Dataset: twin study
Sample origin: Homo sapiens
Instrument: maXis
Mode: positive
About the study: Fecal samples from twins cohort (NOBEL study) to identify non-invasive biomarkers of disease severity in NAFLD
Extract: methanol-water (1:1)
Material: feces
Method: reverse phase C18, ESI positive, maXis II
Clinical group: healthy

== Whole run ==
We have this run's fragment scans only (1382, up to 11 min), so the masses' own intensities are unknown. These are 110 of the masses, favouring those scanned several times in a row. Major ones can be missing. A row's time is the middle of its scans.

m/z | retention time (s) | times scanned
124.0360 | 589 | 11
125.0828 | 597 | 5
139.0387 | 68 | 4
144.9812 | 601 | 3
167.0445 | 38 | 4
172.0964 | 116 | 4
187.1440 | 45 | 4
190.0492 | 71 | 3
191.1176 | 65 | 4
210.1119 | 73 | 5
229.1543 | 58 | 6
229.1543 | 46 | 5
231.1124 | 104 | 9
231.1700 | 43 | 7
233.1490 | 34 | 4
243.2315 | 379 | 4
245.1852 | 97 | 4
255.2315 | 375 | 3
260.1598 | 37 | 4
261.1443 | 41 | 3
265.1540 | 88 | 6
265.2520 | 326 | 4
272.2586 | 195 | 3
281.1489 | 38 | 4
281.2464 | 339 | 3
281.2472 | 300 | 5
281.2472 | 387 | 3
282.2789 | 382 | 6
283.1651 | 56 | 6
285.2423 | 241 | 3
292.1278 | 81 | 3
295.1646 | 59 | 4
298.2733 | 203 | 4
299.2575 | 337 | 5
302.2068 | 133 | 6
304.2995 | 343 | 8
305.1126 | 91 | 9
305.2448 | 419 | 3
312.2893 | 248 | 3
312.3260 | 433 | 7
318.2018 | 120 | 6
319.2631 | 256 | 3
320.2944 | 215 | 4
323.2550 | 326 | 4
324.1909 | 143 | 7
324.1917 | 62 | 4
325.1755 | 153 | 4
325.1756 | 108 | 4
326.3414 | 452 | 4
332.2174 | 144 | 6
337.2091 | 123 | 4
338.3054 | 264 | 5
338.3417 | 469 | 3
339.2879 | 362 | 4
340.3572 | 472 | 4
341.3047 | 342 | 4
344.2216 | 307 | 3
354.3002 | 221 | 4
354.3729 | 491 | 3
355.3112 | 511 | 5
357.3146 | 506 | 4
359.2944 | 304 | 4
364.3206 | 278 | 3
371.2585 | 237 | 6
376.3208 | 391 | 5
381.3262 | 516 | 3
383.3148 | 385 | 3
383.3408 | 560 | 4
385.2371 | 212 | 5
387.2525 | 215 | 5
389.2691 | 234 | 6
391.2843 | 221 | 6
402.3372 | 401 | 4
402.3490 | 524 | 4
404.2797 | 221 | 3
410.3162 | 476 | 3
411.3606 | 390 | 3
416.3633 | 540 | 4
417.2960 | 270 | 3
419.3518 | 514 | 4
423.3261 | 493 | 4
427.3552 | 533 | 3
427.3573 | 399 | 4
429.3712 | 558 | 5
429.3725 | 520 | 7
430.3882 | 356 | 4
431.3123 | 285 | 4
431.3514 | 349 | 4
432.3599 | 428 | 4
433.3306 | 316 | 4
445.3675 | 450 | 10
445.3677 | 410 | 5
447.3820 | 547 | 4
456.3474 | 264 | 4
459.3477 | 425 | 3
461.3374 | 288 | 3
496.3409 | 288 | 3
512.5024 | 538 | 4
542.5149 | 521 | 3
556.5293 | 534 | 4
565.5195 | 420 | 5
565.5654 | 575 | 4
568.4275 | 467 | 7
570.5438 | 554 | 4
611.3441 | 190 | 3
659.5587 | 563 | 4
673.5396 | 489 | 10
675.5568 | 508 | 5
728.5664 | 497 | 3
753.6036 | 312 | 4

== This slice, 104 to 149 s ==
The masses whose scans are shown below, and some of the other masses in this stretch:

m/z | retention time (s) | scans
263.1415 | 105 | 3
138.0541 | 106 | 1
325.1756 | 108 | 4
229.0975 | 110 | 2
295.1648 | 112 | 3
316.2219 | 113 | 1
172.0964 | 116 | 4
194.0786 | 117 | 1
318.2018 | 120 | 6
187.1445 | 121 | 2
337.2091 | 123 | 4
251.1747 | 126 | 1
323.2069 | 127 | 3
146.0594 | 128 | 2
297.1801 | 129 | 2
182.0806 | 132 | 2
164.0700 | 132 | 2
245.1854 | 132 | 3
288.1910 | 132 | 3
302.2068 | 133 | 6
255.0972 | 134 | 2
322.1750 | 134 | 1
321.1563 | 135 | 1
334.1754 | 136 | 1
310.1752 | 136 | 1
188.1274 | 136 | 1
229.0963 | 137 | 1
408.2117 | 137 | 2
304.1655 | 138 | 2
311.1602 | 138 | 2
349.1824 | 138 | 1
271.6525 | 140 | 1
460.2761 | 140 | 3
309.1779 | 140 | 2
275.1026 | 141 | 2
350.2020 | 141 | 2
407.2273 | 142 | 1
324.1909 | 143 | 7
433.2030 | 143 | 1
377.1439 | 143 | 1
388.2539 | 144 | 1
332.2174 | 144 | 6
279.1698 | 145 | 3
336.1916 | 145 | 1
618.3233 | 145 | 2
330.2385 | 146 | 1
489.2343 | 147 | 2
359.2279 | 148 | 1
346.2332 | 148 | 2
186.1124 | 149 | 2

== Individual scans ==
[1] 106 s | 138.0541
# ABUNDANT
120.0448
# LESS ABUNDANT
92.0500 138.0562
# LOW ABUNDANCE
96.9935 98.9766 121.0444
Composition C7H8NO2+; not identified further. (p = 1.00)

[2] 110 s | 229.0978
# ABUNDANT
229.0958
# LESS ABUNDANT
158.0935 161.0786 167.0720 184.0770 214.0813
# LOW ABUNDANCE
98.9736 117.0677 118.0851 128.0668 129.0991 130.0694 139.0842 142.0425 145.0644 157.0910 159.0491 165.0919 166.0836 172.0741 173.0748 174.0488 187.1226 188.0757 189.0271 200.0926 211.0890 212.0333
Precursor loses CH3NO to 184.0770. By mass alone: 118.0851 C5H12NO2+.

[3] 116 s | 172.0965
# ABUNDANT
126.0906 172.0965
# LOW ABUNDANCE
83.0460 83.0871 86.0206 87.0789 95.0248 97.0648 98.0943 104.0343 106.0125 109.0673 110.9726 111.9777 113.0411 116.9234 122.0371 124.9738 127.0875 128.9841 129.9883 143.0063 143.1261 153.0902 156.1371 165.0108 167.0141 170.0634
Assigned ions: 126.0906 C7H12NO+, 104.0343 C3H6NO3+, 97.0648 C6H9O+. C8H14NO3+; most likely C8H13NO3 as [M+H]+. No structure assigned. (p = 0.99). Likely class: Carboxylic acids and derivatives.
Chance of each structure for C8H13NO3 [M+H]+:
  43% Levetiracetam acid, CCC(C(=O)O)N1CCCC1=O
  57% not listed

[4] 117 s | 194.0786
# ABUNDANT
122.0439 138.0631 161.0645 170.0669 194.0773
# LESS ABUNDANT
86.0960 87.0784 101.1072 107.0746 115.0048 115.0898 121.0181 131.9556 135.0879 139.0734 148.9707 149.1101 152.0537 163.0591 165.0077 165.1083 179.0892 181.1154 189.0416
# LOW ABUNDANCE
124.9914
Appears at about the same time as scan 3, and the two masses fit one molecule, C8H13NO3, as [M+H]+ there and [M+Na]+ here. That would make the ion C8H13NNaO3+.

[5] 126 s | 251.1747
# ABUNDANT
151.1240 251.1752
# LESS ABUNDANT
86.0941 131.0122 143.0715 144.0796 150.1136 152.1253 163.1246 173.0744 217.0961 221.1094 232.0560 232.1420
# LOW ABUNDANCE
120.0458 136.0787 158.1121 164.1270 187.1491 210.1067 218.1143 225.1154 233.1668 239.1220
Ion formula probably C14H23N2O2+.

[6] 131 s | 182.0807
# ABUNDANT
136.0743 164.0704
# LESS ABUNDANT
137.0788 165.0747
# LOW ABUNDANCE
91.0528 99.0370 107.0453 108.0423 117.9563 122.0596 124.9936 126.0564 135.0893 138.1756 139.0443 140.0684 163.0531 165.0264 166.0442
C9H12NO3+; most likely C9H11NO3 as [M+H]+. No structure assigned. This scan alone may not settle the call. (p = 0.84)

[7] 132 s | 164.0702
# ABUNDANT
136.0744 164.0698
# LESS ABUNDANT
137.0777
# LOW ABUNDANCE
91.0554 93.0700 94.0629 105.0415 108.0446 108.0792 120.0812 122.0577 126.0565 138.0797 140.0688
Appears at about the same time as scan 6, and together they fit one molecule, C9H11NO3, as [M+H]+ there and [M+H-H2O]+ here. That would make the ion C9H10NO2+.

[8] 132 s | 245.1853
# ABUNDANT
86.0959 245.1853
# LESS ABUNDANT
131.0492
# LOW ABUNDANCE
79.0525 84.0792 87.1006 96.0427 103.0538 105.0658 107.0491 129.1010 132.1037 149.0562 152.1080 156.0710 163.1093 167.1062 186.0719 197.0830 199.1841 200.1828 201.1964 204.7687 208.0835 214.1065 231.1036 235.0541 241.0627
Assigned ions: 131.0492 C9H7O+, 107.0491 C7H7O+, 103.0538 C8H7+, 86.0959 C5H12N+. C12H25N2O3+; most likely C12H24N2O3 as [M+H]+. No structure assigned. (p = 0.93) Likely class: Carboxylic acids and derivatives.

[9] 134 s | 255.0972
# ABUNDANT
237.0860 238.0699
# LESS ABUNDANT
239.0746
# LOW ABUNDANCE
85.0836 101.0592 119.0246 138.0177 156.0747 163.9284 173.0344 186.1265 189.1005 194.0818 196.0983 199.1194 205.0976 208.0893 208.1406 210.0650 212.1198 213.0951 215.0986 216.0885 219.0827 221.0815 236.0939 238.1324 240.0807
Assigned product ions: 238.0699 C11H12NO5+, 237.0860 C11H13N2O4+. Composition C11H15N2O5+; not identified further. (p = 1.00)

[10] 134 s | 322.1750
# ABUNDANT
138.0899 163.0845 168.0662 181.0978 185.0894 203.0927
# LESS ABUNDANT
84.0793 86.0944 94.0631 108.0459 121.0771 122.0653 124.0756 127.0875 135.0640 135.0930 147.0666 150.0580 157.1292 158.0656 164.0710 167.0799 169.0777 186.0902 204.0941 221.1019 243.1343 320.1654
C16H24N3O4+; most likely C16H23N3O4 as [M+H]+. No structure assigned. This scan alone may not settle the call. (p = 0.72)

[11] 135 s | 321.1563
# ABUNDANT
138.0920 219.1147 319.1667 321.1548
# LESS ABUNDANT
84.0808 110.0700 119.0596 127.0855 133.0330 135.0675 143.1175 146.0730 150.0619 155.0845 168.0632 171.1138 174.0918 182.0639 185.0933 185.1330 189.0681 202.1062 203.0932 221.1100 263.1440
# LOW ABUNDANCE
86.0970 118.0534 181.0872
By mass alone: 138.0920 C8H12NO+, 119.0596 C7H7N2+, 86.0970 C5H12N+, 84.0808 C5H10N+. Commonly read as 84.0808 (lysine or pipecolate immonium), though other structures fit.

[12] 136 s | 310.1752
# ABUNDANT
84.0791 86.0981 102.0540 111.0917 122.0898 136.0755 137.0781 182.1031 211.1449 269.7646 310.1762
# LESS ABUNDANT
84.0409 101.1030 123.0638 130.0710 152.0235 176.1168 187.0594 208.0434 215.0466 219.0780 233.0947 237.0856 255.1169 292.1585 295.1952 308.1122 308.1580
By mass alone: 111.0917 C6H11N2+, 102.0540 C4H8NO2+.

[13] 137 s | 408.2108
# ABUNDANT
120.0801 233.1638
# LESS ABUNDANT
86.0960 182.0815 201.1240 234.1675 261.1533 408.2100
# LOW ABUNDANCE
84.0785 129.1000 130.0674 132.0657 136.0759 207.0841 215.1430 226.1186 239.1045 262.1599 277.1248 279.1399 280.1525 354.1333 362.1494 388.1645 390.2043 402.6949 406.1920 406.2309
Fragment formulas: 233.1638 C14H21N2O+, 201.1240 C9H17N2O3+, 120.0801 C8H10N+, 86.0960 C5H12N+. C20H30N3O6+; most likely C20H29N3O6 as [M+H]+. No structure assigned. (p = 0.81).
Chance of each structure for C20H29N3O6 [M+H]+:
  15% Ile-Phe-Glu, CCC(C)C(N)C(=O)NC(Cc1ccccc1)C(=O)NC(CCC(=O)O)C(=O)O
  12% Phe-Ile-Glu, CCC(C)C(NC(=O)C(N)Cc1ccccc1)C(=O)NC(CCC(=O)O)C(=O)O
  6% Phe-Leu-Glu, CC(C)CC(NC(=O)C(N)Cc1ccccc1)C(=O)NC(CCC(=O)O)C(=O)O
  67% not listed

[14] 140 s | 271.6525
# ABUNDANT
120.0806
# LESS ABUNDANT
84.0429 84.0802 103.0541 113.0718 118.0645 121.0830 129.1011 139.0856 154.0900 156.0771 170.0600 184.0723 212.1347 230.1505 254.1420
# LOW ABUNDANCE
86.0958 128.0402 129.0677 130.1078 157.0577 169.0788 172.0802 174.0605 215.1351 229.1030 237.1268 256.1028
Unassigned.

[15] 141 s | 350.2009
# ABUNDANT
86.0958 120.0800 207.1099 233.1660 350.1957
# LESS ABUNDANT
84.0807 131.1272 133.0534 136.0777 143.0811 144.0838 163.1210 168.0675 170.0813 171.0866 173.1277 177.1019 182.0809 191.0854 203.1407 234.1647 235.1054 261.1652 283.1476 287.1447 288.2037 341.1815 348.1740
By mass alone: 120.0800 C8H10N+, 86.0958 C5H12N+, 84.0807 C5H10N+. Commonly read as 120.0800 (phenylalanine immonium), 86.0958 (leucine or isoleucine immonium), though other structures fit.

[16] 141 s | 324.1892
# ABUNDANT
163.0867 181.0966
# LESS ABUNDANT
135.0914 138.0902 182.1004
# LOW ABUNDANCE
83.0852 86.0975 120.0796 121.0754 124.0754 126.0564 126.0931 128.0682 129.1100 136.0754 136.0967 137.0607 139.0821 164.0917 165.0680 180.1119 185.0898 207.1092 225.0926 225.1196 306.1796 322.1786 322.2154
Ion formula probably C16H26N3O4+. This scan alone may not settle the call. (p = 0.65)

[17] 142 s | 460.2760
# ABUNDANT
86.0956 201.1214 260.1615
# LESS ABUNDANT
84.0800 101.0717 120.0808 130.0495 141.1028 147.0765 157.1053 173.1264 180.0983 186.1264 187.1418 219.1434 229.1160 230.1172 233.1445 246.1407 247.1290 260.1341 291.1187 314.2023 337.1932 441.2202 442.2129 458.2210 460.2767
C20H38N5O7+; most likely C20H37N5O7 as [M+H]+. No structure assigned. This scan alone may not settle the call. (p = 0.91)

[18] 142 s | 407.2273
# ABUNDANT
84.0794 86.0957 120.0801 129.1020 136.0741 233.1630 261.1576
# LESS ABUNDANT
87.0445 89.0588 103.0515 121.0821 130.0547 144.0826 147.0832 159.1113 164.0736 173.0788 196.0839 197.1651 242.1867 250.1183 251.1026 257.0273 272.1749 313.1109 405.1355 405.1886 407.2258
By mass alone: 120.0801 C8H10N+, 89.0588 C4H9O2+, 87.0445 C4H7O2+, 86.0957 C5H12N+. Commonly read as 120.0801 (phenylalanine immonium), 86.0957 (leucine or isoleucine immonium), though other structures fit.

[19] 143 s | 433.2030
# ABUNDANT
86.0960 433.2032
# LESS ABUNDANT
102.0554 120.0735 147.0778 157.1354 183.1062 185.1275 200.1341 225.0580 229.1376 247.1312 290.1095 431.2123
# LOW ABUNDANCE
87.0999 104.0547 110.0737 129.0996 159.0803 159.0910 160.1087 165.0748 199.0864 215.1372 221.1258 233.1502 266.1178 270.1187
By mass alone: 159.0910 C10H11N2+, 102.0554 C4H8NO2+, 86.0960 C5H12N+. Commonly read as 86.0960 (leucine or isoleucine immonium), though other structures fit.

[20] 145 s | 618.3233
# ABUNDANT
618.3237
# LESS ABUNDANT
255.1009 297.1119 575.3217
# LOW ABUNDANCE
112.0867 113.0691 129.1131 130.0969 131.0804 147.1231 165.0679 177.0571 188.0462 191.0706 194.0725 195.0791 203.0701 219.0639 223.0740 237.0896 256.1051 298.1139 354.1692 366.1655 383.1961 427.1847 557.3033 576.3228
By mass alone: 147.1231 C5H15N4O+, 131.0804 C5H11N2O2+.

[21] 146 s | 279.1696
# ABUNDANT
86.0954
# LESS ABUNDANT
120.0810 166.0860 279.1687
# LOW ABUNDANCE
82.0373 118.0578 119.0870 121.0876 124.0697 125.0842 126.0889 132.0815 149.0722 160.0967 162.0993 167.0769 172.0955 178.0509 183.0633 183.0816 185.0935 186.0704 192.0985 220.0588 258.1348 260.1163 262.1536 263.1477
Assigned ions: 166.0860 C9H12NO2+, 120.0810 C8H10N+, 86.0954 C5H12N+. C15H23N2O3+; most likely C15H22N2O3 as [M+H]+. No structure assigned. (p = 0.95). Likely class: Carboxylic acids and derivatives.
Chance of each structure for C15H22N2O3 [M+H]+:
  19% H-Leu-Phe-OH, CC(C)CC(N)C(=O)NC(Cc1ccccc1)C(=O)O
  9% H-Ile-Phe, CCC(C)C(N)C(=O)NC(Cc1ccccc1)C(=O)O
  72% not listed

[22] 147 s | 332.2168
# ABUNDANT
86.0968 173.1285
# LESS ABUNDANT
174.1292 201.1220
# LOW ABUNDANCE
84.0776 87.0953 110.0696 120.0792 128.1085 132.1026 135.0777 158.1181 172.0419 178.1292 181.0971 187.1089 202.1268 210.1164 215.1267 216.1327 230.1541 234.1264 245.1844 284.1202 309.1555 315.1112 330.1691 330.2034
Assigned product ions: 215.1267 C11H19O4+, 201.1220 C9H17N2O3+, 173.1285 C8H17N2O2+, 132.1026 C6H14NO2+, 86.0968 C5H12N+. C15H30N3O5+; most likely C15H29N3O5 as [M+H]+. No structure assigned. (p = 0.96). Likely class: Carboxylic acids and derivatives.
Chance of each structure for C15H29N3O5 [M+H]+:
  23% Ser-Leu-Leu, CC(C)CC(NC(=O)C(CC(C)C)NC(=O)C(N)CO)C(=O)O
  9% Ser-Leu-Ile, CCC(C)C(NC(=O)C(CC(C)C)NC(=O)C(N)CO)C(=O)O
  7% Ser-Ile-Leu, CCC(C)C(NC(=O)C(N)CO)C(=O)NC(CC(C)C)C(=O)O
  5% Ser-Ile-Ile, CCC(C)C(NC(=O)C(NC(=O)C(N)CO)C(C)CC)C(=O)O
  56% not listed

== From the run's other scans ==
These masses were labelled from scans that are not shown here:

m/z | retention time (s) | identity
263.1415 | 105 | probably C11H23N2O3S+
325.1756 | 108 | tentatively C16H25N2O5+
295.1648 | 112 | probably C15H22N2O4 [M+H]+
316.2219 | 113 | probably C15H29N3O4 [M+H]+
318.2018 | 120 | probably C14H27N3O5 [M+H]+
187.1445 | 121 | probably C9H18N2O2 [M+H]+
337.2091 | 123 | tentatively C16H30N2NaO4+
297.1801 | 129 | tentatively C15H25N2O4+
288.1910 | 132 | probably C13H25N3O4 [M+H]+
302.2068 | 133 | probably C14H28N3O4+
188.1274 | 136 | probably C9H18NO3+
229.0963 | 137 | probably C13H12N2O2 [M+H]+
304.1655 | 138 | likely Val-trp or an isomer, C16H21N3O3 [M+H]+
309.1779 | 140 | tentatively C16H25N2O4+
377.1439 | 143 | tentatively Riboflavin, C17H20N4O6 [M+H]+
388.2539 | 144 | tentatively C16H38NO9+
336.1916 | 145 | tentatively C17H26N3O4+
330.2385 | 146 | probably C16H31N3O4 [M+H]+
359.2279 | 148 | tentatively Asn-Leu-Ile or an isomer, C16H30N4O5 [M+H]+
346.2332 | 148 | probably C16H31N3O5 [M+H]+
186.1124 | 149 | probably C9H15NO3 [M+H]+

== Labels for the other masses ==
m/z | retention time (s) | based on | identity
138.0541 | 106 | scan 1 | C7H8NO2+
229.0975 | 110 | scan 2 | unknown
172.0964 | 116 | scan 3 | probably C8H13NO3 [M+H]+
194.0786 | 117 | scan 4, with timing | probably [M+Na]+ of the molecule that gives 172.0964 (C8H13NO3)
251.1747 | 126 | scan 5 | tentatively C14H23N2O2+
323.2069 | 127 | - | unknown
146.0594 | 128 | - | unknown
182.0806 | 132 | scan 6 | probably C9H11NO3 [M+H]+
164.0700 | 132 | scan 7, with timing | probably [M+H-H2O]+ of the molecule that gives 182.0806 (C9H11NO3)
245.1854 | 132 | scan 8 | probably C12H24N2O3 [M+H]+
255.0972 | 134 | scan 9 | C11H15N2O5+
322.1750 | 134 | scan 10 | probably C16H23N3O4 [M+H]+
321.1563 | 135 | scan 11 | unknown
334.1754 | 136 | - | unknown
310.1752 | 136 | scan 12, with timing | probably [M+Na]+ of the molecule that gives 288.1910 (C13H25N3O4)
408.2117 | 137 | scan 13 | probably C20H29N3O6 [M+H]+
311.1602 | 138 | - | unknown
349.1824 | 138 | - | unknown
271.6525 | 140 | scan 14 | unknown
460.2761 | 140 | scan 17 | probably C20H37N5O7 [M+H]+
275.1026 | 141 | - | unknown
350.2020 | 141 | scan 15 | unknown
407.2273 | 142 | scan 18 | unknown
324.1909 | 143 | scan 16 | tentatively C16H26N3O4+
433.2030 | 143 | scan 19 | unknown
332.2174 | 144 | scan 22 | probably C15H29N3O5 [M+H]+
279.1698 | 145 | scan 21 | probably C15H22N2O3 [M+H]+
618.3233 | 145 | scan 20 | unknown
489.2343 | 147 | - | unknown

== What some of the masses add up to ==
- At 116 s, 2 masses probably come from one molecule, C8H13NO3: 172.0964 [M+H]+ and 194.0786 [M+Na]+.
- At 132 s, 2 masses probably come from one molecule, C9H11NO3: 182.0806 [M+H]+ and 164.0700 [M+H-H2O]+.
- At 132 s, 2 masses probably come from one molecule, C13H25N3O4: 288.1910 [M+H]+ and 310.1752 [M+Na]+.